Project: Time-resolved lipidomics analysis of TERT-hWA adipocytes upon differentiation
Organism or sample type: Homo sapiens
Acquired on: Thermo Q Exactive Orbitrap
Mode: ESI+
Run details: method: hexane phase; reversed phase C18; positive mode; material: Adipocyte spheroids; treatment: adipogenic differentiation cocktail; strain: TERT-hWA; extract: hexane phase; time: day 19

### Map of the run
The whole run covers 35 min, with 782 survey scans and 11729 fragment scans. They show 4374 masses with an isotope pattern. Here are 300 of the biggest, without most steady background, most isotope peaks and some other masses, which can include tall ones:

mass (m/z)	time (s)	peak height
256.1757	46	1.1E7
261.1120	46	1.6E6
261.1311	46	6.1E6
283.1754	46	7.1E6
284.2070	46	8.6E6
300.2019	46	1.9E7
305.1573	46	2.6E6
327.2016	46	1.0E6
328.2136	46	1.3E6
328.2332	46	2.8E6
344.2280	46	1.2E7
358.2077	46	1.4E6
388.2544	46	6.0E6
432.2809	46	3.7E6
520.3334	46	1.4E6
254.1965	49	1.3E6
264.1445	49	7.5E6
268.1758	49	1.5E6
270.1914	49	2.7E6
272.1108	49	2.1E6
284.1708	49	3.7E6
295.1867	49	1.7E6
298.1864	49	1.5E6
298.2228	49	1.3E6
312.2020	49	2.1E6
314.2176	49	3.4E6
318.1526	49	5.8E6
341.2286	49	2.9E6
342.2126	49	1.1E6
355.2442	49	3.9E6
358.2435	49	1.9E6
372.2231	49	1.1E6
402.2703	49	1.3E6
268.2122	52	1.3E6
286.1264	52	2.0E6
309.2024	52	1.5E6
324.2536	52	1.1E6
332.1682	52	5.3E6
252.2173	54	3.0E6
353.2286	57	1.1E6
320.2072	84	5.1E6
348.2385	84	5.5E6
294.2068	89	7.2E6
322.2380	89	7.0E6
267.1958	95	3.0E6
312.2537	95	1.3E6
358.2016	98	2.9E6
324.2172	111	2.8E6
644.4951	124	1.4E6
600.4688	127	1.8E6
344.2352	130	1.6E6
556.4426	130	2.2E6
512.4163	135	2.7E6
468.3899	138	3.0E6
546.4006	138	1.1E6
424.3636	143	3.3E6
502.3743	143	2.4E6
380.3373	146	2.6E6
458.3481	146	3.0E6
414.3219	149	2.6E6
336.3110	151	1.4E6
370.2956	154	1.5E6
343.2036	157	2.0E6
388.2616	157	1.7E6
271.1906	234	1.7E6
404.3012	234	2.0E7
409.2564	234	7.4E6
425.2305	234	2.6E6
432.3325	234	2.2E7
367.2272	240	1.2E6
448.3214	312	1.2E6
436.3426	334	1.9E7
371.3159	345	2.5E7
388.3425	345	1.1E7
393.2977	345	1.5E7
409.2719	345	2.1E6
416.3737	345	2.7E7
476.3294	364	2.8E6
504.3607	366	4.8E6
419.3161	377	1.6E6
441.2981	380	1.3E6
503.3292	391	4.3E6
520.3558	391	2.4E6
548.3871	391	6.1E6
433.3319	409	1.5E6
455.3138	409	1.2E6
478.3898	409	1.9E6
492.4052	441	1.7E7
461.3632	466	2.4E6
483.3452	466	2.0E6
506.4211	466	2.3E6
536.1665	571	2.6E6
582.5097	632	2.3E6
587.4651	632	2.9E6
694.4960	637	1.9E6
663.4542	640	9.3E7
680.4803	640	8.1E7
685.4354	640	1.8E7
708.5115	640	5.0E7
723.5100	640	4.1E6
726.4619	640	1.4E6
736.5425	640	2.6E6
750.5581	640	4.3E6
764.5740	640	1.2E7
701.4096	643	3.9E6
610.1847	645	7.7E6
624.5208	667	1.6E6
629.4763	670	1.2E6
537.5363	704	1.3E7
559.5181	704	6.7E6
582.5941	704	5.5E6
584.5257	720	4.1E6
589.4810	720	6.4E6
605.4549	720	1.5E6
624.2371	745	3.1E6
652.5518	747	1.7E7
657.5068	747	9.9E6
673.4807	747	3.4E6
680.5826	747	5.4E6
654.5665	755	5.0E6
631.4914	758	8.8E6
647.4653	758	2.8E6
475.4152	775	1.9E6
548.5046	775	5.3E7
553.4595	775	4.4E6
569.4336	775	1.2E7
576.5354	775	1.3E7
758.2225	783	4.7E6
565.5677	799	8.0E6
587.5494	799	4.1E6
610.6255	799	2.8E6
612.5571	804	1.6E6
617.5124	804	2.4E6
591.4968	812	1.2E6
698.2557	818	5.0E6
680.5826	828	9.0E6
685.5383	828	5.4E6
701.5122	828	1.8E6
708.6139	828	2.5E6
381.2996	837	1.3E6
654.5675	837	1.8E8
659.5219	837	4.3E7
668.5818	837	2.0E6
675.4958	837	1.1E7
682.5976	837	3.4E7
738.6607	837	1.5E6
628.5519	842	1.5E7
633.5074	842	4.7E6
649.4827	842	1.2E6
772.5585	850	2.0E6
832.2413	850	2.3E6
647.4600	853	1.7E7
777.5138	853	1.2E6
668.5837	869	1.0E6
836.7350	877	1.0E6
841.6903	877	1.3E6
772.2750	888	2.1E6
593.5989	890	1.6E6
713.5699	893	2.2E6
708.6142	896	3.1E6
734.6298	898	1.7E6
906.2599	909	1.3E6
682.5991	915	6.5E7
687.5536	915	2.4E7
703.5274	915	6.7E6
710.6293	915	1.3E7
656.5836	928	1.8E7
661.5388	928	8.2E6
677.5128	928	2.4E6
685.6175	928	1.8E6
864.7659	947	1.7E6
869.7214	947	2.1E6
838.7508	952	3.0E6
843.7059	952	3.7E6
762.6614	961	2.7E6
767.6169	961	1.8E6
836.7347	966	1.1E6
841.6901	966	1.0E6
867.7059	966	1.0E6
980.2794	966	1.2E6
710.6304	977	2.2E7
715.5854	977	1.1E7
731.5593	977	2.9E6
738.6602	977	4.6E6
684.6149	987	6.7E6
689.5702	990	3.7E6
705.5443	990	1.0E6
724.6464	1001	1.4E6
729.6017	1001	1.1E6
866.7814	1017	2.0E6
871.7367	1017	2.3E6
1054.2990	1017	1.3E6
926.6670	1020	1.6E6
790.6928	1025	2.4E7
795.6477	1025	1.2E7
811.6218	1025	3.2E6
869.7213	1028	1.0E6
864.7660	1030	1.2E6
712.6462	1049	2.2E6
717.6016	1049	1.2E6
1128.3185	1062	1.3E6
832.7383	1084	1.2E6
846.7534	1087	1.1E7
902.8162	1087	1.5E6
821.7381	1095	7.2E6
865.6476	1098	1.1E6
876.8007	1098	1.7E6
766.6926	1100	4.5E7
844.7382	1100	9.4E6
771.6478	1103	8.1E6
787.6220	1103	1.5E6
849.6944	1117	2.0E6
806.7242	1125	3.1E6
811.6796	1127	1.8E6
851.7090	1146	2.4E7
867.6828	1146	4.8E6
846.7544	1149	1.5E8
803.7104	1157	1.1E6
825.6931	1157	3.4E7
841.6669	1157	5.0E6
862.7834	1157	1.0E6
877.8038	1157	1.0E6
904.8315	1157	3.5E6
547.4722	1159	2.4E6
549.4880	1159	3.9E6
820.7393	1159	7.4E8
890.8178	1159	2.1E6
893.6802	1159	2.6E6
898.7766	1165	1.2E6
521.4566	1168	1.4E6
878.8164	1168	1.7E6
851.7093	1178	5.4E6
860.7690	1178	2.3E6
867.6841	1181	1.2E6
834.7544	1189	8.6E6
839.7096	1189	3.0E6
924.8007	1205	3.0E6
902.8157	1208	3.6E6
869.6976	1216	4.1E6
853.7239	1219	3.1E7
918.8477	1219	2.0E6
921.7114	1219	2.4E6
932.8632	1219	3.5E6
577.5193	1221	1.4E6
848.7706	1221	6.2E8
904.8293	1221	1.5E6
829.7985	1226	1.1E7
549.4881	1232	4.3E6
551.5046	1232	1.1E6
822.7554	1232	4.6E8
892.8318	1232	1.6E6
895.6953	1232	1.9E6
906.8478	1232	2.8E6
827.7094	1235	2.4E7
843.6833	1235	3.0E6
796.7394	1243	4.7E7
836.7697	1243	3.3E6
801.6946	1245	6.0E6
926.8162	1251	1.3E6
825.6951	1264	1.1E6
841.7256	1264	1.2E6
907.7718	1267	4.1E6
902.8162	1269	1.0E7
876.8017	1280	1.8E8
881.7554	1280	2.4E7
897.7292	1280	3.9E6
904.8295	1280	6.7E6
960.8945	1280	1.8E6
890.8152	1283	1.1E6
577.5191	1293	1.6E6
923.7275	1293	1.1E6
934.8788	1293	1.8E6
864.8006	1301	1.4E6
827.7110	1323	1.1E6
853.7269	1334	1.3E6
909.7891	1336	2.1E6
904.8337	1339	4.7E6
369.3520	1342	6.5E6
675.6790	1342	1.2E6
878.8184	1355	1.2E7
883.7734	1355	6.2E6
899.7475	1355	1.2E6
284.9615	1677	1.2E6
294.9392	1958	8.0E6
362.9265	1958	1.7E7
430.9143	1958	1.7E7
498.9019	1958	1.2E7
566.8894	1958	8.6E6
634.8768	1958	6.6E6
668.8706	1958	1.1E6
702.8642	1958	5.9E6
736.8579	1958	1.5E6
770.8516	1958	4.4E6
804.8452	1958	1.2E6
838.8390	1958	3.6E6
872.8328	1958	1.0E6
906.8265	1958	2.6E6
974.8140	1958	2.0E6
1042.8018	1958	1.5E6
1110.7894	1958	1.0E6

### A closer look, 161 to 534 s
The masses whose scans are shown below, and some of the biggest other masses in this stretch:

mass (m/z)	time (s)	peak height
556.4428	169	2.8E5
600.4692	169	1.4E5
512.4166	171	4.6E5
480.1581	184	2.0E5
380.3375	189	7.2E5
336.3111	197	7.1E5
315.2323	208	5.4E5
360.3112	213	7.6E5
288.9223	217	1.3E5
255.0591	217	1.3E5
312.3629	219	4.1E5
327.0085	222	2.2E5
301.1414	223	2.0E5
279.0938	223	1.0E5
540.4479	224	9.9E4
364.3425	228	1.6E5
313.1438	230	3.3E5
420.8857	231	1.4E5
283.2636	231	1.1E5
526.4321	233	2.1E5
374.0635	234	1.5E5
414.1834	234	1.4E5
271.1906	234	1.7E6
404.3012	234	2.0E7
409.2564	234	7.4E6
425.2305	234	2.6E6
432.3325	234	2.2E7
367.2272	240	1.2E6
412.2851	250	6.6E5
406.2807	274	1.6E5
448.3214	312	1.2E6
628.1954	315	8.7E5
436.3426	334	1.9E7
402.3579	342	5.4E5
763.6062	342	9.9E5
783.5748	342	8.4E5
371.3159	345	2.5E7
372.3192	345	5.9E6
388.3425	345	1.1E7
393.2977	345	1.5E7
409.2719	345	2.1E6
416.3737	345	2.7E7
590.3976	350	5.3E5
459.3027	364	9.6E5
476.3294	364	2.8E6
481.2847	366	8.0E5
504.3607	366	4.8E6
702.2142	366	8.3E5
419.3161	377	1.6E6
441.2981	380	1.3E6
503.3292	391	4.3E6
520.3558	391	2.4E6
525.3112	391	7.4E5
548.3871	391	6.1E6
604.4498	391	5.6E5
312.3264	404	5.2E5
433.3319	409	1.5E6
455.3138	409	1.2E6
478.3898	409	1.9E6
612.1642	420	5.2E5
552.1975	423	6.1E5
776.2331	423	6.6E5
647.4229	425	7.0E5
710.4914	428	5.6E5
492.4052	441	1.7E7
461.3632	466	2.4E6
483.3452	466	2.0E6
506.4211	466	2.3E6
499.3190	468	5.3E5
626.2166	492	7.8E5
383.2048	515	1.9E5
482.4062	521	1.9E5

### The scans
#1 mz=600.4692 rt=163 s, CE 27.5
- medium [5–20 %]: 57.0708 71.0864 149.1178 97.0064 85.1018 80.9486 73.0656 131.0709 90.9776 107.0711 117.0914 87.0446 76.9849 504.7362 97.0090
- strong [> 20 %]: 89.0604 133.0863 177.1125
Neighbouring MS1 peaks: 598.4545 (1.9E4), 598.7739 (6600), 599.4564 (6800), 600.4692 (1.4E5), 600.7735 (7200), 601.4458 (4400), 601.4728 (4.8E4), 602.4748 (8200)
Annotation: Formula C30H62O10, ion [M+NH4]+. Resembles Polidocanol (CCCCCCCCCCCCOCCOCCOCCOCCOCCOCCOCCOCCOCCO) but not peak for peak; possibly an isomer. Chain isomers are possible. Compound class: Organooxygen compounds.
Peak formulas, by exact mass:
m/z 57.0708 C4H9+
m/z 71.0864 C5H11+
m/z 73.0656 C4H9O+
m/z 85.1018 C6H13+
m/z 89.0604 C4H9O2+
m/z 117.0914 C6H13O2+
m/z 133.0863 C6H13O3+
m/z 177.1125 C8H17O4+

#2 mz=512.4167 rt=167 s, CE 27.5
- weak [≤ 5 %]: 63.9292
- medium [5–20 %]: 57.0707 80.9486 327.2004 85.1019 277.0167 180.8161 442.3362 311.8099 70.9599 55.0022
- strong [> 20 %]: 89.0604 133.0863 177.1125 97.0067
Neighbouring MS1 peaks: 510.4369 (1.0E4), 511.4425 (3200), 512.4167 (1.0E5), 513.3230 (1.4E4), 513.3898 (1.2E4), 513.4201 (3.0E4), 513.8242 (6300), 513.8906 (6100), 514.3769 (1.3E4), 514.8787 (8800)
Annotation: Likely formula C26H54O8 ([M+NH4]+, ion C26H58NO8+). Confidence 0.91. Class: Organooxygen compounds.
Peak formulas, by exact mass:
m/z 57.0707 C4H9+
m/z 85.1019 C6H13+
m/z 89.0604 C4H9O2+
m/z 133.0863 C6H13O3+
m/z 177.1125 C8H17O4+
Structure candidates for C26H54O8 [M+NH4]+, most likely first:
Dodecylheptaglycol, CCCCCCCCCCCCOCCOCCOCCOCCOCCOCCOCCO (32%)
CCCCCCCCCCC(C)OCCOCCOCCOCCOCCOCCOCCO (in silico) (4%)
none of these (64%)

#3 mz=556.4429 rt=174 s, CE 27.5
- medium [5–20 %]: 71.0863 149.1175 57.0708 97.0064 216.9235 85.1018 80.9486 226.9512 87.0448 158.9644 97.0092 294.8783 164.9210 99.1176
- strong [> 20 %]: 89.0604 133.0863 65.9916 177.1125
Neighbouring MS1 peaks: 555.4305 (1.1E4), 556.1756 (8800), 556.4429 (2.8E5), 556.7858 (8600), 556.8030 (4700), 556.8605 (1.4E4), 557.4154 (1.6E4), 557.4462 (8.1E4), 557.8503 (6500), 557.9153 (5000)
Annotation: Likely formula C28H58O9 ([M+NH4]+, ion C28H62NO9+). Confidence 0.99. Class: Organooxygen compounds.
Peak formulas, by exact mass:
m/z 57.0708 C4H9+
m/z 71.0863 C5H11+
m/z 85.1018 C6H13+
m/z 87.0448 C4H7O2+
m/z 89.0604 C4H9O2+
m/z 99.1176 C7H15+
m/z 133.0863 C6H13O3+
m/z 149.1175 C7H17O3+
m/z 177.1125 C8H17O4+
Structure candidates for C28H58O9 [M+NH4]+, most likely first:
Octaethylene glycol monododecyl ether, CCCCCCCCCCCCOCCOCCOCCOCCOCCOCCOCCOCCO (46%)
CCCCCCOCCOCCOCCOCCOCCOCCOCCOCCOCCCCCC (5%)
CCCCCCCCCCCCC(O)COCCOCCOCCOCCOCCOCCOCCO (3%)
none of these (46%)

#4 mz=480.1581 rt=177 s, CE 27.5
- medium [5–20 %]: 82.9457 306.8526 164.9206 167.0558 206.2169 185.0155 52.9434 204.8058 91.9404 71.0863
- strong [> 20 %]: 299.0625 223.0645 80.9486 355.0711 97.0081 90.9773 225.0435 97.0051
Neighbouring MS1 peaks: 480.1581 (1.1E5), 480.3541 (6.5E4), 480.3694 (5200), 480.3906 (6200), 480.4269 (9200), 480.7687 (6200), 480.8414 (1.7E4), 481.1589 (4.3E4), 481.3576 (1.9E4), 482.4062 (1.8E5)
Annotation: Reads as siloxane background ion. Confidence 0.95.

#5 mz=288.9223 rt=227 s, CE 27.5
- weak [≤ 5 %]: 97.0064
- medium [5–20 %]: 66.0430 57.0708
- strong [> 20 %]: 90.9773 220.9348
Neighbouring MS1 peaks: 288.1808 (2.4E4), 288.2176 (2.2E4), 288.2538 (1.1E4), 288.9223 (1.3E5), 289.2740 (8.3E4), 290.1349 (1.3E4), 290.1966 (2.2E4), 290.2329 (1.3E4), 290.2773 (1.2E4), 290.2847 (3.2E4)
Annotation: Reads as inorganic or metal-containing ion. A better scan would help confirm this. Confidence 0.78.

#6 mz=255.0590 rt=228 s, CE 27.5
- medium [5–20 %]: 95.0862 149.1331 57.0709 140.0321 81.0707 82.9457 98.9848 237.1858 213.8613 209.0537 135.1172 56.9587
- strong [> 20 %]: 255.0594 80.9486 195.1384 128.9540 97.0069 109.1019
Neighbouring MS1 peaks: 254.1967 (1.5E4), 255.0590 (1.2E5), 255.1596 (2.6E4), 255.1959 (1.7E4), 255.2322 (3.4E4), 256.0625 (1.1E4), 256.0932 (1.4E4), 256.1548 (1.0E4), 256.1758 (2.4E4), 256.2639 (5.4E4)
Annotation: Neutral losses: CH2O2 to 209.0537. No formula scored well. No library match.

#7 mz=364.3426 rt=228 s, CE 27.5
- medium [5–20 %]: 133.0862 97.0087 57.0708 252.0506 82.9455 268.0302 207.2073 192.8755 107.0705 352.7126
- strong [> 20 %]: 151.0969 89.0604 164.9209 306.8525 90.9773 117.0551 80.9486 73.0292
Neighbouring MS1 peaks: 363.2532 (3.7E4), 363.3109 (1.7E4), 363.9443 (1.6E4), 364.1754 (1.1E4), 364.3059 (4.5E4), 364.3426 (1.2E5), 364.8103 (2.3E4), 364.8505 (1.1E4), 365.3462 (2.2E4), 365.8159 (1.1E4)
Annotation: Tentatively 2-[2-(2-tetradecoxyethoxy)ethoxy]ethanol, CCCCCCCCCCCCCCOCCOCCOCCO or a related isomer (C20H42O4, [M+NH4]+). Confidence 0.58. The spectrum may be mixed.
Peak formulas, by exact mass:
m/z 57.0708 C4H9+
m/z 73.0292 C3H5O2+
m/z 107.0705 C4H11O3+
m/z 117.0551 C5H9O3+
m/z 151.0969 C6H15O4+

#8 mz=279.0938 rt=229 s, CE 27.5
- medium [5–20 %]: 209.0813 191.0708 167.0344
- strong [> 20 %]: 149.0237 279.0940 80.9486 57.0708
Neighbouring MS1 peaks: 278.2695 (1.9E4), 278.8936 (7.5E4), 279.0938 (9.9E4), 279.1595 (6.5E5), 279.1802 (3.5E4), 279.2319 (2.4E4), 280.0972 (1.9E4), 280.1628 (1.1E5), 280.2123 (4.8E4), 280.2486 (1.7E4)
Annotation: Tentative composition C18H16OP+. This spectrum alone may not be enough to confirm it. Some main peaks are unassigned, so the spectrum may be mixed. The spectrum may be mixed.

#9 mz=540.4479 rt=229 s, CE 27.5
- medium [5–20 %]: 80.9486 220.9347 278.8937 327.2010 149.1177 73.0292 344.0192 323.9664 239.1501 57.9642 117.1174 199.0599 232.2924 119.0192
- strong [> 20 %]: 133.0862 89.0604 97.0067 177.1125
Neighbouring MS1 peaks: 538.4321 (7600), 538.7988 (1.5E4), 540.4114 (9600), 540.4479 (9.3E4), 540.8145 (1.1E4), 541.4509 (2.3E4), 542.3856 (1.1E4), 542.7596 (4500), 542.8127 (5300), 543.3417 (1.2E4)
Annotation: Tentatively CCCCCCCCCCCCCCOCCOCCOCCOCCOCCOCCOCCO or a related isomer (C28H58O8, [M+NH4]+). Confidence 0.56. Class: Organooxygen compounds. A better scan would help confirm this.
Peak formulas, by exact mass:
m/z 73.0292 C3H5O2+
m/z 149.1177 C7H17O3+
m/z 239.1501 C10H23O6+

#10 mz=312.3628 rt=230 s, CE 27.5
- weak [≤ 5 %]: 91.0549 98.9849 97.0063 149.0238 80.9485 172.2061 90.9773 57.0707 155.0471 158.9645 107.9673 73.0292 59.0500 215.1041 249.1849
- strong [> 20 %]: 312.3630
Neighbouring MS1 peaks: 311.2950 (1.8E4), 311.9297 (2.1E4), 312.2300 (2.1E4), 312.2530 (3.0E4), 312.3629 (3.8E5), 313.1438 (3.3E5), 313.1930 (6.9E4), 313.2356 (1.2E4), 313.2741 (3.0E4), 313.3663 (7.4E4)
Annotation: Fragments with one fitting formula: 172.2061 C11H26N+, 91.0549 C7H7+, 73.0292 C3H5O2+. No formula scored well. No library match.

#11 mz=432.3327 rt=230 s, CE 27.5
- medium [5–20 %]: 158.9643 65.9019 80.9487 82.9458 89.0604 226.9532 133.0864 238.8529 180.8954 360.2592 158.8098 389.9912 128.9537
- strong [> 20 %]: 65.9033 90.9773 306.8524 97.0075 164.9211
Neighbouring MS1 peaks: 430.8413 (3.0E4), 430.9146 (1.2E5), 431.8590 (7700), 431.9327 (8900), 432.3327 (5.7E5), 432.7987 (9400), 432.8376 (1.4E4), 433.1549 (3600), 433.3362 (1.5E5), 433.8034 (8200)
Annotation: Fragments with one fitting formula: 133.0864 C6H13O3+, 89.0604 C4H9O2+. No formula scored well. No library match.

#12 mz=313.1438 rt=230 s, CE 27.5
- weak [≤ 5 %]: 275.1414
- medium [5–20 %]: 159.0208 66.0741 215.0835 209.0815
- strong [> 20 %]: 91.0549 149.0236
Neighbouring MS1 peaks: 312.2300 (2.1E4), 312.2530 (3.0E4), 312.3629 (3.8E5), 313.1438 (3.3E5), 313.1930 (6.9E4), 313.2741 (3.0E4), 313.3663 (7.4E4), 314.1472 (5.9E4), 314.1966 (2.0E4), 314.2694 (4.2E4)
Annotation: Likely Benzyl butyl phthalate, CCCCOC(=O)c1ccccc1C(=O)OCc1ccccc1 or a close isomer (C19H20O4, [M+H]+). Confidence 0.83. Class: Benzene and substituted derivatives.
Peak formulas, by exact mass:
m/z 91.0549 C7H7+
m/z 149.0236 C8H5O3+
m/z 209.0815 C11H13O4+

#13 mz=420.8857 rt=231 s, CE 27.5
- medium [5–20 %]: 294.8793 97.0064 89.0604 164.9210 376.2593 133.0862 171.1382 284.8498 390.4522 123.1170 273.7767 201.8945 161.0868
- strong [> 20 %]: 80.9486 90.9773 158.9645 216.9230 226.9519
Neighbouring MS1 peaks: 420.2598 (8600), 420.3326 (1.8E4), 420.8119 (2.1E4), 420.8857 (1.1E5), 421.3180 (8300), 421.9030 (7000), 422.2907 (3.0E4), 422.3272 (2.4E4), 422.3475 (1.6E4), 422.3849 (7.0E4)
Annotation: Reads as inorganic or metal-containing ion. Confidence 0.80.

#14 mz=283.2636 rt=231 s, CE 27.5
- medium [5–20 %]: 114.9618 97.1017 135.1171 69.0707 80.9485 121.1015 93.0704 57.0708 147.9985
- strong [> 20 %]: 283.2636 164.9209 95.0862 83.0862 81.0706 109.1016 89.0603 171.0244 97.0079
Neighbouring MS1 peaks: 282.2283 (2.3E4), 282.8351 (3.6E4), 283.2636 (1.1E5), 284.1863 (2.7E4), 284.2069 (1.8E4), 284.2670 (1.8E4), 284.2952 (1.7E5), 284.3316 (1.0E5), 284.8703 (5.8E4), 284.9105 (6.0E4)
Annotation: Likely formula C18H34O2 ([M+H]+, ion C18H35O2+). Confidence 0.91.
Peak formulas, by exact mass:
m/z 57.0708 C4H9+
m/z 69.0707 C5H9+
m/z 81.0706 C6H9+
m/z 83.0862 C6H11+
m/z 93.0704 C7H9+
m/z 95.0862 C7H11+
m/z 97.1017 C7H13+
m/z 109.1016 C8H13+
m/z 121.1015 C9H13+
m/z 135.1171 C10H15+
m/z 283.2636 C18H35O2+ precursor

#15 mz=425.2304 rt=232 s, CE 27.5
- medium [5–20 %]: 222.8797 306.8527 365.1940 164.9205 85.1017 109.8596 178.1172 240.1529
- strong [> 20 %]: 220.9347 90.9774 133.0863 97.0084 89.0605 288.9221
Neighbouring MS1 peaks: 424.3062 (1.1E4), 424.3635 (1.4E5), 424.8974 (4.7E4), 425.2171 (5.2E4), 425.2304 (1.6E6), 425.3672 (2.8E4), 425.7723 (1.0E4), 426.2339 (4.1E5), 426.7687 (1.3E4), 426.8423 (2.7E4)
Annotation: Ion formula C21H38KO6+; adduct and structure open. This ion alone may not settle the call. Some main peaks are unassigned, so the spectrum may be mixed.

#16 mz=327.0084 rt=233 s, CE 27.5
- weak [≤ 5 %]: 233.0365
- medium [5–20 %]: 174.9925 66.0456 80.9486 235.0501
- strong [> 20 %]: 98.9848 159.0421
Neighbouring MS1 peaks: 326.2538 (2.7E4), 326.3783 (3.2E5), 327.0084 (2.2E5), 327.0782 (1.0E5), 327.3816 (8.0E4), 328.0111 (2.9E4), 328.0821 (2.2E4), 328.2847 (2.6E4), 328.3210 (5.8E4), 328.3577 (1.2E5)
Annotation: Tentative composition C9H19Cl3O4P+. The spectrum may be mixed.

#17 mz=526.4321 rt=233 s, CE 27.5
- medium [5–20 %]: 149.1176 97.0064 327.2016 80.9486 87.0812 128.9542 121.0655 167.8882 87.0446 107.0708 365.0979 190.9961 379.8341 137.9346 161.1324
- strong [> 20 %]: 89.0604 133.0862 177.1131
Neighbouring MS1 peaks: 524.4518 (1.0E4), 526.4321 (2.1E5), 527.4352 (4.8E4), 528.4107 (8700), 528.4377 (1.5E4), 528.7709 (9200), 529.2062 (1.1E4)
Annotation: Likely formula C27H56O8 ([M+NH4]+, ion C27H60NO8+). Confidence 0.89. Class: Organooxygen compounds.
Peak formulas, by exact mass:
m/z 87.0446 C4H7O2+
m/z 87.0812 C5H11O+
m/z 107.0708 C4H11O3+
m/z 121.0655 C8H9O+
m/z 149.1176 C7H17O3+
m/z 161.1324 C12H17+
m/z 327.2016 C14H31O8+
Structure candidates for C27H56O8 [M+NH4]+, most likely first:
CCCCCCCCCCCCCOCCOCCOCCOCCOCCOCCOCCO (27%)
CC(C)CCCCCCCCCCOCCOCCOCCOCCOCCOCCOCCO (7%)
CCCCCCCCCCCC(C)OCCOCCOCCOCCOCCOCCOCCO (in silico) (4%)
none of these (62%)

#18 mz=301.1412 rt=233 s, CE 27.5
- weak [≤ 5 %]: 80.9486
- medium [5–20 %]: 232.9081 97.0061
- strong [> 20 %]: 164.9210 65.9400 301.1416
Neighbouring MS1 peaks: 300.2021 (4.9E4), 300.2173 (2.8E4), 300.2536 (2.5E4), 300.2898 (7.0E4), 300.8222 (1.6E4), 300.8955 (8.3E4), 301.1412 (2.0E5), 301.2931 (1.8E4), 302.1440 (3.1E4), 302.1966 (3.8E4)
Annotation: Ion formula C16H22NaO4+; adduct and structure open. This ion alone may not settle the call. Some main peaks are unassigned, so the spectrum may be mixed.

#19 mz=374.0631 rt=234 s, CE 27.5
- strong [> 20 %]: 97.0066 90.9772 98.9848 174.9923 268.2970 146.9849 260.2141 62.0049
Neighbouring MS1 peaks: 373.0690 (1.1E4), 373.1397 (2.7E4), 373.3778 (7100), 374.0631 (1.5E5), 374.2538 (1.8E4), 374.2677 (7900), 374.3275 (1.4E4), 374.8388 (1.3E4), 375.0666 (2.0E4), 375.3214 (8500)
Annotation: Reads as inorganic or metal-containing ion. A better scan would help confirm this. Confidence 0.78.

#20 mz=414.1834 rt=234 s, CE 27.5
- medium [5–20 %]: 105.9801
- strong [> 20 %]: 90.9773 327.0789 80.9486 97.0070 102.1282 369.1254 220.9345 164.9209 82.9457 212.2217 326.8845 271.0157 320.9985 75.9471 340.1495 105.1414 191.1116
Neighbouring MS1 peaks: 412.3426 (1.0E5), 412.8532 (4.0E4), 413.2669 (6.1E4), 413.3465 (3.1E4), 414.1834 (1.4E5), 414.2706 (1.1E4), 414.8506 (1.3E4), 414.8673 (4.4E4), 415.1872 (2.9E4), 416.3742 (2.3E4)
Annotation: Neutral losses: C2H7N to 369.1254. Fragments with one fitting formula: 102.1282 C6H16N+. No formula scored well. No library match.

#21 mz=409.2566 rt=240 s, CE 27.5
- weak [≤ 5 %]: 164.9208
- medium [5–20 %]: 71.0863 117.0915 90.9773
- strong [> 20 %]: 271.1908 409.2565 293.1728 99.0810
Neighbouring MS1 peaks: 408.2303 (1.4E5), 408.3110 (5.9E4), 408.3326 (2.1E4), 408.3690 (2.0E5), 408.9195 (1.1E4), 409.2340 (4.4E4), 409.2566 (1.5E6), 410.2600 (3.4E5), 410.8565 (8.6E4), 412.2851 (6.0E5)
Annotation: Comes out with scan 15, and the two masses fit one molecule, C21H38O6, as [M+K]+ there and [M+Na]+ here. Tentative: Tricaproin (C6:0) (C21H38O6, [M+Na]+), C(CCC)CC(=O)OCC(COC(=O)CCCCC)OC(=O)CCCCC, or a close isomer. (Lipids and lipid-like molecules / Glycerolipids).
Peak formulas, by exact mass:
m/z 71.0863 C5H11+
m/z 99.0810 C6H11O+
m/z 271.1908 C15H27O4+
m/z 293.1728 C15H26NaO4+
m/z 409.2565 C21H38NaO6+ precursor

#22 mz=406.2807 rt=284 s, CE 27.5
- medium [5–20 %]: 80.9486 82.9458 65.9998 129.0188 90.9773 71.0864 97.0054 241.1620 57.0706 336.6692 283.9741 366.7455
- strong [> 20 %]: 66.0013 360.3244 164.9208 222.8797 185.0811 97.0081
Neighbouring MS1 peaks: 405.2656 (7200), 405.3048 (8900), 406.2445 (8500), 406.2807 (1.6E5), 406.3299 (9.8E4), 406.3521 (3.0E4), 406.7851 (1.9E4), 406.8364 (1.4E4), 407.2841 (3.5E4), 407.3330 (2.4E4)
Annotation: Tentative composition C20H40NO7+. This spectrum alone may not be enough to confirm it. Some main peaks are unassigned, so the spectrum may be mixed.

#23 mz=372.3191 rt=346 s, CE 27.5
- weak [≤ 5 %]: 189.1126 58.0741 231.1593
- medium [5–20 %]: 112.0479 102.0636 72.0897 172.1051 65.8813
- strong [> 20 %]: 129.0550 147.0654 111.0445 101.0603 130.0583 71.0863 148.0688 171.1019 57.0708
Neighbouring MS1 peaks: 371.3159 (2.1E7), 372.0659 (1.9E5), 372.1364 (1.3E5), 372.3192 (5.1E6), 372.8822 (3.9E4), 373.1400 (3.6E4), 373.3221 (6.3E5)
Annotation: Fragments with one fitting formula: 129.0550 C6H9O3+, 111.0445 C6H7O2+, 101.0603 C5H9O2+, 71.0863 C5H11+. No formula scored well. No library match.

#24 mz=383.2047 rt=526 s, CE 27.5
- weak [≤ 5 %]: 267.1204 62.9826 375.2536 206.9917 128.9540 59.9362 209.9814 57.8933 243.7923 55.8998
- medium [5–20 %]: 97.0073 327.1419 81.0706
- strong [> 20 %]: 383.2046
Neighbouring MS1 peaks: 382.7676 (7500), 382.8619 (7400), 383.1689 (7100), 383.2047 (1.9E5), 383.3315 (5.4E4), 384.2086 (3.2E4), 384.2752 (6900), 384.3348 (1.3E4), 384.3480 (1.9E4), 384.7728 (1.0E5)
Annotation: Tentative composition C18H32NaO7+.

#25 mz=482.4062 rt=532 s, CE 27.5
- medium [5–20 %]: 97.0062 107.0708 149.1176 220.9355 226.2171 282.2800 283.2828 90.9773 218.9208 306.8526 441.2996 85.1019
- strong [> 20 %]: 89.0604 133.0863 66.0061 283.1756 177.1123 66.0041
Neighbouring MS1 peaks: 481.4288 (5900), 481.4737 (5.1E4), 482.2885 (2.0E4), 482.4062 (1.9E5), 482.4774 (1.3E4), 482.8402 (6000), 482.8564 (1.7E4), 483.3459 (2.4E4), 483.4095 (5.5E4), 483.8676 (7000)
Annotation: Likely formula C25H52O7 ([M+NH4]+, ion C25H56NO7+). Confidence 0.86. Class: Organooxygen compounds.
Peak formulas, by exact mass:
m/z 85.1019 C6H13+
m/z 107.0708 C4H11O3+
m/z 149.1176 C7H17O3+
m/z 226.2171 C14H28NO+
m/z 283.1756 C12H27O7+
Structure candidates for C25H52O7 [M+NH4]+, most likely first:
CCCCCCCCCCCCCOCCOCCOCCOCCOCCOCCO (27%)
CCCCCCCCCCCC(C)OCCOCCOCCOCCOCCOCCO (in silico) (8%)
none of these (65%)

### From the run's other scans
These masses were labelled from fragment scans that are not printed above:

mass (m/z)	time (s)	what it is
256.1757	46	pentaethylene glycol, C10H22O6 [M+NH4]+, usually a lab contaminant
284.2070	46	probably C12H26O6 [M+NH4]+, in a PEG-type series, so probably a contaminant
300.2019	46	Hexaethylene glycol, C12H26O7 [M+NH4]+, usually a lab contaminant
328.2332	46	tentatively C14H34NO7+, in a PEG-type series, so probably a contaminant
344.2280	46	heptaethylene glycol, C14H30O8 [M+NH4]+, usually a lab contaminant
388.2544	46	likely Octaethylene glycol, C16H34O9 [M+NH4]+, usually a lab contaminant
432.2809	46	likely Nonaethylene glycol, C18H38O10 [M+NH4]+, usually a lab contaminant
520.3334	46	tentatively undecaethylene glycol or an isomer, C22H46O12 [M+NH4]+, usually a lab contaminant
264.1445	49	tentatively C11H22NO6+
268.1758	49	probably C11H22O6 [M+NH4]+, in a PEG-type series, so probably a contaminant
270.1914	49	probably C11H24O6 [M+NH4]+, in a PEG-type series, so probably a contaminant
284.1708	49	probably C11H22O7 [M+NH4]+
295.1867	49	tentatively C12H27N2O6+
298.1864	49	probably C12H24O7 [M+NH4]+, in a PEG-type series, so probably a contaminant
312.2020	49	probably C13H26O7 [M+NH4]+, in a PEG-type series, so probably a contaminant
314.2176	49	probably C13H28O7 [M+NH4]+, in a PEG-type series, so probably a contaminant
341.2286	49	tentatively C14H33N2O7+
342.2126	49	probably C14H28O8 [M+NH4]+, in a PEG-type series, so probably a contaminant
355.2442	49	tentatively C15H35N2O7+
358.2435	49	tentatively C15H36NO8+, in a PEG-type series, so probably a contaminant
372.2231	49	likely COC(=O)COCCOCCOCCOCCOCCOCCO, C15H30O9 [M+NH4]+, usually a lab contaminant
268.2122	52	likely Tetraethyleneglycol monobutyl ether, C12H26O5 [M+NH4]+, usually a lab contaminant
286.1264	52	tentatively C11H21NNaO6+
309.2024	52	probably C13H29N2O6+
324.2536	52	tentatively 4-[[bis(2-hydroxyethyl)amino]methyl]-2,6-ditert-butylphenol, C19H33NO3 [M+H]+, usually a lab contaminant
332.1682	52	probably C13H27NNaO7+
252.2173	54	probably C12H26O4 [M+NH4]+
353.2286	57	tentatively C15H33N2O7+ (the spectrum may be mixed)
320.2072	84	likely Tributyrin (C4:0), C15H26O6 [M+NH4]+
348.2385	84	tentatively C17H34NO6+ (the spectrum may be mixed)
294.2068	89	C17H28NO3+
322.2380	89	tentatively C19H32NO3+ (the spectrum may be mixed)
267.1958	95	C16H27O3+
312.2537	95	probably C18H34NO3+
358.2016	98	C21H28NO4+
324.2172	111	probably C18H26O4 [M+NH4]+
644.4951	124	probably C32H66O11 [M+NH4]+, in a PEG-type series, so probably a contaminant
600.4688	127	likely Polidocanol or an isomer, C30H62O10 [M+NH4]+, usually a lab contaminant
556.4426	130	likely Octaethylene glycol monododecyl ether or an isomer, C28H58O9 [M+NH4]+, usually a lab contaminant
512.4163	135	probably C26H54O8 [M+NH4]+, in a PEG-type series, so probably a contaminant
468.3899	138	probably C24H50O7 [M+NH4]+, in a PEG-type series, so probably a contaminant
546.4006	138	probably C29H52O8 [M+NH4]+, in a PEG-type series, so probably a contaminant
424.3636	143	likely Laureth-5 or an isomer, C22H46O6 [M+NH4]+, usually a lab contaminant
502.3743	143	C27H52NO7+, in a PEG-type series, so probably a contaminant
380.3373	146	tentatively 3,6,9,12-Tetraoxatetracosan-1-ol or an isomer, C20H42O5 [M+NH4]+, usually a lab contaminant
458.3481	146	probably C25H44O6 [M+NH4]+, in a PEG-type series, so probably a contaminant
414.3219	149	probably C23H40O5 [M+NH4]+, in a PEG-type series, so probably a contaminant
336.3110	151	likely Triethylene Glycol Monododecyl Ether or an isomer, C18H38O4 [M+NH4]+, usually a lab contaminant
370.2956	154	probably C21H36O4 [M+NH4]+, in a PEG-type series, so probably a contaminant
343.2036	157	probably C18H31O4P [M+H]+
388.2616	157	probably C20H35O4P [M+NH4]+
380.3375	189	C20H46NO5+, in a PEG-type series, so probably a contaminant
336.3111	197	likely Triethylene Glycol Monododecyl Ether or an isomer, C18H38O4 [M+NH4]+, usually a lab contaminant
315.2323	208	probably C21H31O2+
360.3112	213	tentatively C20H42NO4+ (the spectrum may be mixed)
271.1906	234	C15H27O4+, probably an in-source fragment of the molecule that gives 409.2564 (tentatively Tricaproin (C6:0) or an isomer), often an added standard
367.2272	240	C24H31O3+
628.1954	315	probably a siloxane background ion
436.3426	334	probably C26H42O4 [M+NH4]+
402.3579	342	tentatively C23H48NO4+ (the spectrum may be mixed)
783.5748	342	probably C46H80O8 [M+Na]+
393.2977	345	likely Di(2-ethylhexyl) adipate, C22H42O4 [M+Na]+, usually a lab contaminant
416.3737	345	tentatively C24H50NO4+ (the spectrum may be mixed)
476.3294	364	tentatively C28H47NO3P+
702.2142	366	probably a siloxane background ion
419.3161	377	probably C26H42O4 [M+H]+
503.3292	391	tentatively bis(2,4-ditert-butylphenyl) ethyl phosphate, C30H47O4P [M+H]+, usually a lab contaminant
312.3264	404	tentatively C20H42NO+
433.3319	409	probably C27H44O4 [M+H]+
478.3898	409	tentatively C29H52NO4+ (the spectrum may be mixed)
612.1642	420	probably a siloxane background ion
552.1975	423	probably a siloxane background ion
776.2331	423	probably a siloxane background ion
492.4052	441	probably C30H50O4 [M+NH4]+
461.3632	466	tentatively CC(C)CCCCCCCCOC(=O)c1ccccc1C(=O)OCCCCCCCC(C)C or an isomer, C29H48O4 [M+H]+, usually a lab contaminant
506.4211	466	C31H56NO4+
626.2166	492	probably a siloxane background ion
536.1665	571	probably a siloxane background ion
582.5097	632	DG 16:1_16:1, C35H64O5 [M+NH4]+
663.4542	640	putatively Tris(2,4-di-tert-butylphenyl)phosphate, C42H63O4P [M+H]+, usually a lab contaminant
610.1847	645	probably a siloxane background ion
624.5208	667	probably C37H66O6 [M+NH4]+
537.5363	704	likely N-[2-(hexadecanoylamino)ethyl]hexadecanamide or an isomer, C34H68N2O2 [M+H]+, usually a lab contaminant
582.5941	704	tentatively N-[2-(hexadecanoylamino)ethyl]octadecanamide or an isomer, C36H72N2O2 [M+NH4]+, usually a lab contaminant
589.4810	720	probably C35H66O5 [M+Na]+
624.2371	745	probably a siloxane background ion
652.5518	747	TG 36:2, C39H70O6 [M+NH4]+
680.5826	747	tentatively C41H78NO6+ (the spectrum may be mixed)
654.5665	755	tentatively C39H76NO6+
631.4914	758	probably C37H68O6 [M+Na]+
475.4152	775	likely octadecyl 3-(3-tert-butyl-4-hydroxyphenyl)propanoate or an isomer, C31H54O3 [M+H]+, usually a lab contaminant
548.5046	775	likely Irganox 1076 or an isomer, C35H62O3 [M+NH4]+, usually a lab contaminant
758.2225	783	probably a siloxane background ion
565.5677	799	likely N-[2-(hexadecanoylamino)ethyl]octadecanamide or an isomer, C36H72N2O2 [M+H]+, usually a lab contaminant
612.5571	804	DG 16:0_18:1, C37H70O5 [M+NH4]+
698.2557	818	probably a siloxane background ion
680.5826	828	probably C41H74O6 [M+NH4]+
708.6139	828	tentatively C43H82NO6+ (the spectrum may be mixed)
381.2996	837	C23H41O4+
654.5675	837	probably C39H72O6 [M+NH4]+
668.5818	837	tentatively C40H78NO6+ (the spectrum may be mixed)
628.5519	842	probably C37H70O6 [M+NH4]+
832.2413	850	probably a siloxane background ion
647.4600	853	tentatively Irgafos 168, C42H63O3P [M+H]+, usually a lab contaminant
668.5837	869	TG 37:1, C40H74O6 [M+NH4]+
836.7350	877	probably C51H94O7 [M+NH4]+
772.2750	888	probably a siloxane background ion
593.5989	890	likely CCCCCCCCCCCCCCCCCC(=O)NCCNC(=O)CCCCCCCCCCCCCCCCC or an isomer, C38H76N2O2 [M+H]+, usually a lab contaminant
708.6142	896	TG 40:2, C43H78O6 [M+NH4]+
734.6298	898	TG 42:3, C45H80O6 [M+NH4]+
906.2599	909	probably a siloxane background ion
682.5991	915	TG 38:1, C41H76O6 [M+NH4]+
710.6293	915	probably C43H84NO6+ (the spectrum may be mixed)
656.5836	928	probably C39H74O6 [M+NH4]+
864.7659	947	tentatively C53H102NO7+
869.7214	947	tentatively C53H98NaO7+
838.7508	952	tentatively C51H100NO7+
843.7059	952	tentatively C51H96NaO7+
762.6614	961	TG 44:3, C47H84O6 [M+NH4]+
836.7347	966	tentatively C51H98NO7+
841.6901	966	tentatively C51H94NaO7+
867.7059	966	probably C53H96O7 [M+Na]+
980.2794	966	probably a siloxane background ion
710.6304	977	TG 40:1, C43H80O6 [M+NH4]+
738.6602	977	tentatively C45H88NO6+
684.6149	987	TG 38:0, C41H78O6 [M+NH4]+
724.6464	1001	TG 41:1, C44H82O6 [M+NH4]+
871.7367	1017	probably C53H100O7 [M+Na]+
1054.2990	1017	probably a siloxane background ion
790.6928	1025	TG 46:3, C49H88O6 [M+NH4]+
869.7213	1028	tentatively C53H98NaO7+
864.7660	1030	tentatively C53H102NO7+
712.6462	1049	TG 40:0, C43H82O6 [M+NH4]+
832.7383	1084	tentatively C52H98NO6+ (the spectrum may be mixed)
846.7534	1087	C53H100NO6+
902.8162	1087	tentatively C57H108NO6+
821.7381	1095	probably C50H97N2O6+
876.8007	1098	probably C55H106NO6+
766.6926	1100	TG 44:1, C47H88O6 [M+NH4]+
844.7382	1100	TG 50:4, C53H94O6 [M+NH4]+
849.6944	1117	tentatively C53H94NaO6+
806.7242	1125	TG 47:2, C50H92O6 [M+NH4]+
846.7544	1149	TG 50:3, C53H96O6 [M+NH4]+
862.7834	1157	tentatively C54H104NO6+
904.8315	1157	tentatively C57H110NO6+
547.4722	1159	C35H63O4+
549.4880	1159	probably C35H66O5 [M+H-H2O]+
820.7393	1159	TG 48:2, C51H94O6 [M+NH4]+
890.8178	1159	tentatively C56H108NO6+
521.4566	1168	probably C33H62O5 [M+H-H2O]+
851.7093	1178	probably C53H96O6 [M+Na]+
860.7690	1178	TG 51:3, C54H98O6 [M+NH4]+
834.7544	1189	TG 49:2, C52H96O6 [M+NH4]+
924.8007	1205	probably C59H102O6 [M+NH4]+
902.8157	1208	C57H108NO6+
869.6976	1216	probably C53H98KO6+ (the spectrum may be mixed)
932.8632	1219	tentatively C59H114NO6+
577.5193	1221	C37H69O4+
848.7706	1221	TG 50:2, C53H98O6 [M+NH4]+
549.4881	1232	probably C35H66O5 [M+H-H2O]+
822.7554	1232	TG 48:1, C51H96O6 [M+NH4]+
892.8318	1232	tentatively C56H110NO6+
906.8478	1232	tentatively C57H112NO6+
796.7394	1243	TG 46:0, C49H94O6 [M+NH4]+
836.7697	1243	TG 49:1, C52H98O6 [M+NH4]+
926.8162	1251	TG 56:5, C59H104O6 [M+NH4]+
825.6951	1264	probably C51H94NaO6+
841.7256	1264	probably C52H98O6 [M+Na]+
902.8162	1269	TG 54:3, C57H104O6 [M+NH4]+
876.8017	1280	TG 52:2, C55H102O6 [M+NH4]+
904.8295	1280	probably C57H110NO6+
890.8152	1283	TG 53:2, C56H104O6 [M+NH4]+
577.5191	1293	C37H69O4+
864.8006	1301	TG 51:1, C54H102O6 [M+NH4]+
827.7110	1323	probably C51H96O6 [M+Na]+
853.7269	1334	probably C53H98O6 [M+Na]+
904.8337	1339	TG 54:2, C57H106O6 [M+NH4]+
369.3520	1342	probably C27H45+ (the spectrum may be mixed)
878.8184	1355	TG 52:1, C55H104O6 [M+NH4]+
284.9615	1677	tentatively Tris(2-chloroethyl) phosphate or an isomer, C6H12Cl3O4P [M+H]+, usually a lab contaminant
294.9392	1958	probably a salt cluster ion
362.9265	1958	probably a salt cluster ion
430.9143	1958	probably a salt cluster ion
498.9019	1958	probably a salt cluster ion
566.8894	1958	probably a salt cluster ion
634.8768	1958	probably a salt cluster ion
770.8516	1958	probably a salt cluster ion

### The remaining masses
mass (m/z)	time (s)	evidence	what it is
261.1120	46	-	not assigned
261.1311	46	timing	probably [M+Na]+ of the molecule that gives 256.1757 (pentaethylene glycol), usually a lab contaminant
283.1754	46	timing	probably [M+H]+ of the molecule that gives 300.2019 (Hexaethylene glycol), usually a lab contaminant
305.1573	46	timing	probably [M+Na]+ of the molecule that gives 300.2019 (Hexaethylene glycol), usually a lab contaminant
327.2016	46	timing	probably [M+H]+ of the molecule that gives 344.2280 (heptaethylene glycol), usually a lab contaminant
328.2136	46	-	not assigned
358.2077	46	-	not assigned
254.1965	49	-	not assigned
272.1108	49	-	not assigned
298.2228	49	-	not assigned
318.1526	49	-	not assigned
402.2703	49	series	probably an ethoxylated polymer, in a series 44.026 Da apart in neutral mass
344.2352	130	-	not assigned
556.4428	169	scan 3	probably C28H58O9 [M+NH4]+
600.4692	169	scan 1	tentatively Polidocanol or an isomer, C30H62O10 [M+NH4]+, usually a lab contaminant
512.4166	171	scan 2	probably C26H54O8 [M+NH4]+
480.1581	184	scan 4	probably a siloxane background ion
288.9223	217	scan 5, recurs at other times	probably an inorganic or metal-containing ion (perhaps background, or a peak's tail)
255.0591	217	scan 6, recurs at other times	not assigned (perhaps background, or a peak's tail)
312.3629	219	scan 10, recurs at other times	not assigned (perhaps background, or a peak's tail)
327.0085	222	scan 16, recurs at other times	tentatively C9H19Cl3O4P+ (the spectrum may be mixed) (perhaps background, or a peak's tail)
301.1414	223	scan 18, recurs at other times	probably C16H22NaO4+ (the spectrum may be mixed) (perhaps background, or a peak's tail)
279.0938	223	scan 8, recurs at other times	tentatively C18H16OP+ (the spectrum may be mixed) (perhaps background, or a peak's tail)
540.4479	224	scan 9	tentatively CCCCCCCCCCCCCCOCCOCCOCCOCCOCCOCCOCCO or an isomer, C28H58O8 [M+NH4]+, usually a lab contaminant
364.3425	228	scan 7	tentatively 2-[2-(2-tetradecoxyethoxy)ethoxy]ethanol or an isomer, C20H42O4 [M+NH4]+ (the spectrum may be mixed), usually a lab contaminant
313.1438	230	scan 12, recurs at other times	likely Benzyl butyl phthalate or an isomer, C19H20O4 [M+H]+, usually a lab contaminant (perhaps background, or a peak's tail)
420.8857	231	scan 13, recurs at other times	probably an inorganic or metal-containing ion (perhaps background, or a peak's tail)
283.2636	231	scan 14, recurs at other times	probably C18H34O2 [M+H]+ (perhaps background, or a peak's tail)
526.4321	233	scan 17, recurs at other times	probably C27H56O8 [M+NH4]+ (perhaps background, or a peak's tail)
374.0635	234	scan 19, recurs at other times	probably an inorganic or metal-containing ion (perhaps background, or a peak's tail)
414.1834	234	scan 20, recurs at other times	not assigned (perhaps background, or a peak's tail)
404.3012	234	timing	probably [M+NH4]+ of the molecule that gives 409.2564 (tentatively Tricaproin (C6:0) or an isomer), often an added standard
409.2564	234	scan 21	tentatively Tricaproin (C6:0) or an isomer, C21H38O6 [M+Na]+, often an added standard
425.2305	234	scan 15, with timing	probably [M+K]+ of the molecule that gives 409.2564 (tentatively Tricaproin (C6:0) or an isomer), often an added standard
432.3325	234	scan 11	not assigned
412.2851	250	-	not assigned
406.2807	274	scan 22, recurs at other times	tentatively C20H40NO7+ (the spectrum may be mixed) (perhaps background, or a peak's tail)
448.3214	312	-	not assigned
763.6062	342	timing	probably [2M+Na]+ of the molecule that gives 393.2977 (likely Di(2-ethylhexyl) adipate), usually a lab contaminant
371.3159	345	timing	probably [M+H]+ of the molecule that gives 393.2977 (likely Di(2-ethylhexyl) adipate), usually a lab contaminant
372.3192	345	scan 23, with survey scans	probably an isotope peak of 371.3159
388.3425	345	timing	probably [M+NH4]+ of the molecule that gives 393.2977 (likely Di(2-ethylhexyl) adipate), usually a lab contaminant
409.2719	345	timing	probably [M+K]+ of the molecule that gives 393.2977 (likely Di(2-ethylhexyl) adipate), usually a lab contaminant
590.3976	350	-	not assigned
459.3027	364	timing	probably [M+H]+ of the molecule that gives 476.3294 (tentatively C28H43O3P)
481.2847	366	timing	probably [M+Na]+ of the molecule that gives 476.3294 (tentatively C28H43O3P)
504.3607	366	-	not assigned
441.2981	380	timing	probably [M+Na]+ of the molecule that gives 419.3161 (C26H42O4)
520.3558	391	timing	probably [M+NH4]+ of the molecule that gives 503.3292 (tentatively bis(2,4-ditert-butylphenyl) ethyl phosphate), usually a lab contaminant
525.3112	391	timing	probably [M+Na]+ of the molecule that gives 503.3292 (tentatively bis(2,4-ditert-butylphenyl) ethyl phosphate), usually a lab contaminant
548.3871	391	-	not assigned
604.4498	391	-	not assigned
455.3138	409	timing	probably [M+Na]+ of the molecule that gives 433.3319 (C27H44O4)
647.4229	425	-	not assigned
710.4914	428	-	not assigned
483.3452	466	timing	probably [M+Na]+ of the molecule that gives 461.3632 (C29H48O4), usually a lab contaminant
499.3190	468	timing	probably [M+K]+ of the molecule that gives 461.3632 (C29H48O4), usually a lab contaminant
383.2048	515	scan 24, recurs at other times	tentatively C18H32NaO7+ (perhaps background, or a peak's tail)
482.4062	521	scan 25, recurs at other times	probably C25H52O7 [M+NH4]+ (perhaps background, or a peak's tail)
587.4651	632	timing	probably [M+Na]+ of the molecule that gives 582.5097 (DG 16:1_16:1)
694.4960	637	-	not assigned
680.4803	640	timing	probably [M+NH4]+ of the molecule that gives 663.4542 (putatively Tris(2,4-di-tert-butylphenyl)phosphate), usually a lab contaminant
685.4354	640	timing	probably [M+Na]+ of the molecule that gives 663.4542 (putatively Tris(2,4-di-tert-butylphenyl)phosphate), usually a lab contaminant
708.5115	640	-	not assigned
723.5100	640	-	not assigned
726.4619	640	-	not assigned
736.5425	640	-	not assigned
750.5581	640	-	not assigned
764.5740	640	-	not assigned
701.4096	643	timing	probably [M+K]+ of the molecule that gives 663.4542 (putatively Tris(2,4-di-tert-butylphenyl)phosphate), usually a lab contaminant
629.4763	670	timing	probably [M+Na]+ of the molecule that gives 624.5208 (C37H66O6)
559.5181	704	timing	probably [M+Na]+ of the molecule that gives 537.5363 (likely N-[2-(hexadecanoylamino)ethyl]hexadecanamide or an isomer), usually a lab contaminant
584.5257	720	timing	probably [M+NH4]+ of the molecule that gives 589.4810 (C35H66O5)
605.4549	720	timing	probably [M+K]+ of the molecule that gives 589.4810 (C35H66O5)
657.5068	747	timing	probably [M+Na]+ of the molecule that gives 652.5518 (TG 36:2)
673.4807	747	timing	probably [M+K]+ of the molecule that gives 652.5518 (TG 36:2)
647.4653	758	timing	probably [M+K]+ of the molecule that gives 631.4914 (C37H68O6)
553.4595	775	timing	probably [M+Na]+ of the molecule that gives 548.5046 (likely Irganox 1076 or an isomer), usually a lab contaminant
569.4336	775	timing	probably [M+K]+ of the molecule that gives 548.5046 (likely Irganox 1076 or an isomer), usually a lab contaminant
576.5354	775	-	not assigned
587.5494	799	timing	probably [M+Na]+ of the molecule that gives 565.5677 (likely N-[2-(hexadecanoylamino)ethyl]octadecanamide or an isomer), usually a lab contaminant
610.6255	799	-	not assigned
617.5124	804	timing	probably [M+Na]+ of the molecule that gives 612.5571 (DG 16:0_18:1)
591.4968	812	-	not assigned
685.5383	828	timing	probably [M+Na]+ of the molecule that gives 680.5826 (C41H74O6)
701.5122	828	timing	probably [M+K]+ of the molecule that gives 680.5826 (C41H74O6)
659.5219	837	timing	probably [M+Na]+ of the molecule that gives 654.5675 (C39H72O6)
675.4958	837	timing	probably [M+K]+ of the molecule that gives 654.5675 (C39H72O6)
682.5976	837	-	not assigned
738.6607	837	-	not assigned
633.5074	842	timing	probably [M+Na]+ of the molecule that gives 628.5519 (C37H70O6)
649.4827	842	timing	probably [M+K]+ of the molecule that gives 628.5519 (C37H70O6)
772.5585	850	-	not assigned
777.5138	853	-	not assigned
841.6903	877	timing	probably [M+Na]+ of the molecule that gives 836.7350 (C51H94O7)
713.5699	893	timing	probably [M+Na]+ of the molecule that gives 708.6142 (TG 40:2)
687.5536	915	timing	probably [M+Na]+ of the molecule that gives 682.5991 (TG 38:1)
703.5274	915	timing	probably [M+K]+ of the molecule that gives 682.5991 (TG 38:1)
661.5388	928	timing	probably [M+Na]+ of the molecule that gives 656.5836 (C39H74O6)
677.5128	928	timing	probably [M+K]+ of the molecule that gives 656.5836 (C39H74O6)
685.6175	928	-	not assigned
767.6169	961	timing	probably [M+Na]+ of the molecule that gives 762.6614 (TG 44:3)
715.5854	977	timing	probably [M+Na]+ of the molecule that gives 710.6304 (TG 40:1)
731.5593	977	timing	probably [M+K]+ of the molecule that gives 710.6304 (TG 40:1)
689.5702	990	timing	probably [M+Na]+ of the molecule that gives 684.6149 (TG 38:0)
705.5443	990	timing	probably [M+K]+ of the molecule that gives 684.6149 (TG 38:0)
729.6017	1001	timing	probably [M+Na]+ of the molecule that gives 724.6464 (TG 41:1)
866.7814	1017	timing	probably [M+NH4]+ of the molecule that gives 871.7367 (C53H100O7)
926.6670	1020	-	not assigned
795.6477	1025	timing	probably [M+Na]+ of the molecule that gives 790.6928 (TG 46:3)
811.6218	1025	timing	probably [M+K]+ of the molecule that gives 790.6928 (TG 46:3)
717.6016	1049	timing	probably [M+Na]+ of the molecule that gives 712.6462 (TG 40:0)
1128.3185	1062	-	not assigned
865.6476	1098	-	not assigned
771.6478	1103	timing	probably [M+Na]+ of the molecule that gives 766.6926 (TG 44:1)
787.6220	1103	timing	probably [M+K]+ of the molecule that gives 766.6926 (TG 44:1)
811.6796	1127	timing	probably [M+Na]+ of the molecule that gives 806.7242 (TG 47:2)
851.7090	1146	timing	probably [M+Na]+ of the molecule that gives 846.7544 (TG 50:3)
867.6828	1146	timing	probably [M+K]+ of the molecule that gives 846.7544 (TG 50:3)
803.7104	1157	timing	probably [M+H]+ of the molecule that gives 820.7393 (TG 48:2)
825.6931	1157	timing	probably [M+Na]+ of the molecule that gives 820.7393 (TG 48:2)
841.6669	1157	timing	probably [M+K]+ of the molecule that gives 820.7393 (TG 48:2)
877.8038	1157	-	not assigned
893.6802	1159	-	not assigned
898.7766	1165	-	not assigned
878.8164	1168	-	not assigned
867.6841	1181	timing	probably [M+K]+ of the molecule that gives 851.7093 (C53H96O6)
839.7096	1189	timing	probably [M+Na]+ of the molecule that gives 834.7544 (TG 49:2)
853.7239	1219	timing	probably [M+Na]+ of the molecule that gives 848.7706 (TG 50:2)
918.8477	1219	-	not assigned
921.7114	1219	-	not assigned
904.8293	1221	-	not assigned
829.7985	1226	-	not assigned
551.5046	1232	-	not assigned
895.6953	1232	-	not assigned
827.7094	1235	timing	probably [M+Na]+ of the molecule that gives 822.7554 (TG 48:1)
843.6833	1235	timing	probably [M+K]+ of the molecule that gives 822.7554 (TG 48:1)
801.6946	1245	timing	probably [M+Na]+ of the molecule that gives 796.7394 (TG 46:0)
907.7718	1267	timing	probably [M+Na]+ of the molecule that gives 902.8162 (TG 54:3)
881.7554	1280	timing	probably [M+Na]+ of the molecule that gives 876.8017 (TG 52:2)
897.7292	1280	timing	probably [M+K]+ of the molecule that gives 876.8017 (TG 52:2)
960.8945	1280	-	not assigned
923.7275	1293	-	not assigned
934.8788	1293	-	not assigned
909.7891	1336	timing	probably [M+Na]+ of the molecule that gives 904.8337 (TG 54:2)
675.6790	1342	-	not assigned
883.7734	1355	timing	probably [M+Na]+ of the molecule that gives 878.8184 (TG 52:1)
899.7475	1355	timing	probably [M+K]+ of the molecule that gives 878.8184 (TG 52:1)
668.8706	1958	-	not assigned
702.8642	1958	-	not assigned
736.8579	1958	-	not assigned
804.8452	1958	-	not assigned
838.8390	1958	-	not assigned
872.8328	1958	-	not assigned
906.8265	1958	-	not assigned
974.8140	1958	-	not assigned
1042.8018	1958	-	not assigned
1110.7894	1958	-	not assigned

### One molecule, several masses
- At 46 s, 3 masses probably come from one molecule, Hexaethylene glycol (C12H26O7), usually a lab contaminant: 300.2019 [M+NH4]+, 283.1754 [M+H]+ and 305.1573 [M+Na]+.
- At 46 s, 2 masses probably come from one molecule, heptaethylene glycol (C14H30O8), usually a lab contaminant: 344.2280 [M+NH4]+ and 327.2016 [M+H]+.
- At 46 s, 2 masses probably come from one molecule, pentaethylene glycol (C10H22O6), usually a lab contaminant: 256.1757 [M+NH4]+ and 261.1311 [M+Na]+.
- At 234 s, 4 masses probably come from one molecule, tentatively Tricaproin (C6:0) or an isomer (C21H38O6), often an added standard: 409.2564 [M+Na]+, 404.3012 [M+NH4]+, 425.2305 [M+K]+ and 271.1906 fragment.
- At 345 s, 5 masses probably come from one molecule, likely Di(2-ethylhexyl) adipate (C22H42O4), usually a lab contaminant: 393.2977 [M+Na]+, 371.3159 [M+H]+, 388.3425 [M+NH4]+, 409.2719 [M+K]+ and 763.6062 [2M+Na]+.
- At 364 s, 3 masses probably come from one molecule, C28H43O3P: 476.3294 [M+NH4]+, 459.3027 [M+H]+ and 481.2847 [M+Na]+.
- At 377 s, 2 masses probably come from one molecule, C26H42O4: 419.3161 [M+H]+ and 441.2981 [M+Na]+.
- At 391 s, 3 masses probably come from one molecule, tentatively bis(2,4-ditert-butylphenyl) ethyl phosphate (C30H47O4P), usually a lab contaminant: 503.3292 [M+H]+, 525.3112 [M+Na]+ and 520.3558 [M+NH4]+.
- At 409 s, 2 masses probably come from one molecule, C27H44O4: 433.3319 [M+H]+ and 455.3138 [M+Na]+.
- At 466 s, 3 masses probably come from one molecule, tentatively CC(C)CCCCCCCCOC(=O)c1ccccc1C(=O)OCCCCCCCC(C)C or an isomer (C29H48O4), usually a lab contaminant: 461.3632 [M+H]+, 483.3452 [M+Na]+ and 499.3190 [M+K]+.
- At 632 s, 2 masses probably come from one molecule, DG 16:1_16:1 (C35H64O5): 582.5097 [M+NH4]+ and 587.4651 [M+Na]+.
- At 640 s, 4 masses probably come from one molecule, putatively Tris(2,4-di-tert-butylphenyl)phosphate (C42H63O4P), usually a lab contaminant: 663.4542 [M+H]+, 685.4354 [M+Na]+, 680.4803 [M+NH4]+ and 701.4096 [M+K]+.
- At 667 s, 2 masses probably come from one molecule, C37H66O6: 624.5208 [M+NH4]+ and 629.4763 [M+Na]+.
- At 704 s, 2 masses probably come from one molecule, likely N-[2-(hexadecanoylamino)ethyl]hexadecanamide or an isomer (C34H68N2O2), usually a lab contaminant: 537.5363 [M+H]+ and 559.5181 [M+Na]+.
- At 720 s, 3 masses probably come from one molecule, C35H66O5: 589.4810 [M+Na]+, 584.5257 [M+NH4]+ and 605.4549 [M+K]+.
- At 747 s, 3 masses probably come from one molecule, TG 36:2 (C39H70O6): 652.5518 [M+NH4]+, 657.5068 [M+Na]+ and 673.4807 [M+K]+.
- At 758 s, 2 masses probably come from one molecule, C37H68O6: 631.4914 [M+Na]+ and 647.4653 [M+K]+.
- At 775 s, 3 masses probably come from one molecule, likely Irganox 1076 or an isomer (C35H62O3), usually a lab contaminant: 548.5046 [M+NH4]+, 553.4595 [M+Na]+ and 569.4336 [M+K]+.
- At 799 s, 2 masses probably come from one molecule, likely N-[2-(hexadecanoylamino)ethyl]octadecanamide or an isomer (C36H72N2O2), usually a lab contaminant: 565.5677 [M+H]+ and 587.5494 [M+Na]+.
- At 804 s, 2 masses probably come from one molecule, DG 16:0_18:1 (C37H70O5): 612.5571 [M+NH4]+ and 617.5124 [M+Na]+.
- At 828 s, 3 masses probably come from one molecule, C41H74O6: 680.5826 [M+NH4]+, 685.5383 [M+Na]+ and 701.5122 [M+K]+.
- At 837 s, 3 masses probably come from one molecule, C39H72O6: 654.5675 [M+NH4]+, 659.5219 [M+Na]+ and 675.4958 [M+K]+.
- At 842 s, 3 masses probably come from one molecule, C37H70O6: 628.5519 [M+NH4]+, 633.5074 [M+Na]+ and 649.4827 [M+K]+.
- At 877 s, 2 masses probably come from one molecule, C51H94O7: 836.7350 [M+NH4]+ and 841.6903 [M+Na]+.
- At 896 s, 2 masses probably come from one molecule, TG 40:2 (C43H78O6): 708.6142 [M+NH4]+ and 713.5699 [M+Na]+.
- At 915 s, 3 masses probably come from one molecule, TG 38:1 (C41H76O6): 682.5991 [M+NH4]+, 687.5536 [M+Na]+ and 703.5274 [M+K]+.
- At 928 s, 3 masses probably come from one molecule, C39H74O6: 656.5836 [M+NH4]+, 661.5388 [M+Na]+ and 677.5128 [M+K]+.
- At 961 s, 2 masses probably come from one molecule, TG 44:3 (C47H84O6): 762.6614 [M+NH4]+ and 767.6169 [M+Na]+.
- At 977 s, 3 masses probably come from one molecule, TG 40:1 (C43H80O6): 710.6304 [M+NH4]+, 715.5854 [M+Na]+ and 731.5593 [M+K]+.
- At 987 s, 3 masses probably come from one molecule, TG 38:0 (C41H78O6): 684.6149 [M+NH4]+, 689.5702 [M+Na]+ and 705.5443 [M+K]+.
- At 1001 s, 2 masses probably come from one molecule, TG 41:1 (C44H82O6): 724.6464 [M+NH4]+ and 729.6017 [M+Na]+.
- At 1017 s, 2 masses probably come from one molecule, C53H100O7: 871.7367 [M+Na]+ and 866.7814 [M+NH4]+.
- At 1025 s, 3 masses probably come from one molecule, TG 46:3 (C49H88O6): 790.6928 [M+NH4]+, 795.6477 [M+Na]+ and 811.6218 [M+K]+.
- At 1049 s, 2 masses probably come from one molecule, TG 40:0 (C43H82O6): 712.6462 [M+NH4]+ and 717.6016 [M+Na]+.
- At 1100 s, 3 masses probably come from one molecule, TG 44:1 (C47H88O6): 766.6926 [M+NH4]+, 771.6478 [M+Na]+ and 787.6220 [M+K]+.
- At 1125 s, 2 masses probably come from one molecule, TG 47:2 (C50H92O6): 806.7242 [M+NH4]+ and 811.6796 [M+Na]+.
- At 1149 s, 3 masses probably come from one molecule, TG 50:3 (C53H96O6): 846.7544 [M+NH4]+, 851.7090 [M+Na]+ and 867.6828 [M+K]+.
- At 1159 s, 4 masses probably come from one molecule, TG 48:2 (C51H94O6): 820.7393 [M+NH4]+, 803.7104 [M+H]+, 825.6931 [M+Na]+ and 841.6669 [M+K]+.
- At 1178 s, 2 masses probably come from one molecule, C53H96O6: 851.7093 [M+Na]+ and 867.6841 [M+K]+.
- At 1189 s, 2 masses probably come from one molecule, TG 49:2 (C52H96O6): 834.7544 [M+NH4]+ and 839.7096 [M+Na]+.
- At 1221 s, 2 masses probably come from one molecule, TG 50:2 (C53H98O6): 848.7706 [M+NH4]+ and 853.7239 [M+Na]+.
- At 1232 s, 3 masses probably come from one molecule, TG 48:1 (C51H96O6): 822.7554 [M+NH4]+, 827.7094 [M+Na]+ and 843.6833 [M+K]+.
- At 1243 s, 2 masses probably come from one molecule, TG 46:0 (C49H94O6): 796.7394 [M+NH4]+ and 801.6946 [M+Na]+.
- At 1269 s, 2 masses probably come from one molecule, TG 54:3 (C57H104O6): 902.8162 [M+NH4]+ and 907.7718 [M+Na]+.
- At 1280 s, 3 masses probably come from one molecule, TG 52:2 (C55H102O6): 876.8017 [M+NH4]+, 881.7554 [M+Na]+ and 897.7292 [M+K]+.
- At 1339 s, 2 masses probably come from one molecule, TG 54:2 (C57H106O6): 904.8337 [M+NH4]+ and 909.7891 [M+Na]+.
- At 1355 s, 3 masses probably come from one molecule, TG 52:1 (C55H104O6): 878.8184 [M+NH4]+, 883.7734 [M+Na]+ and 899.7475 [M+K]+.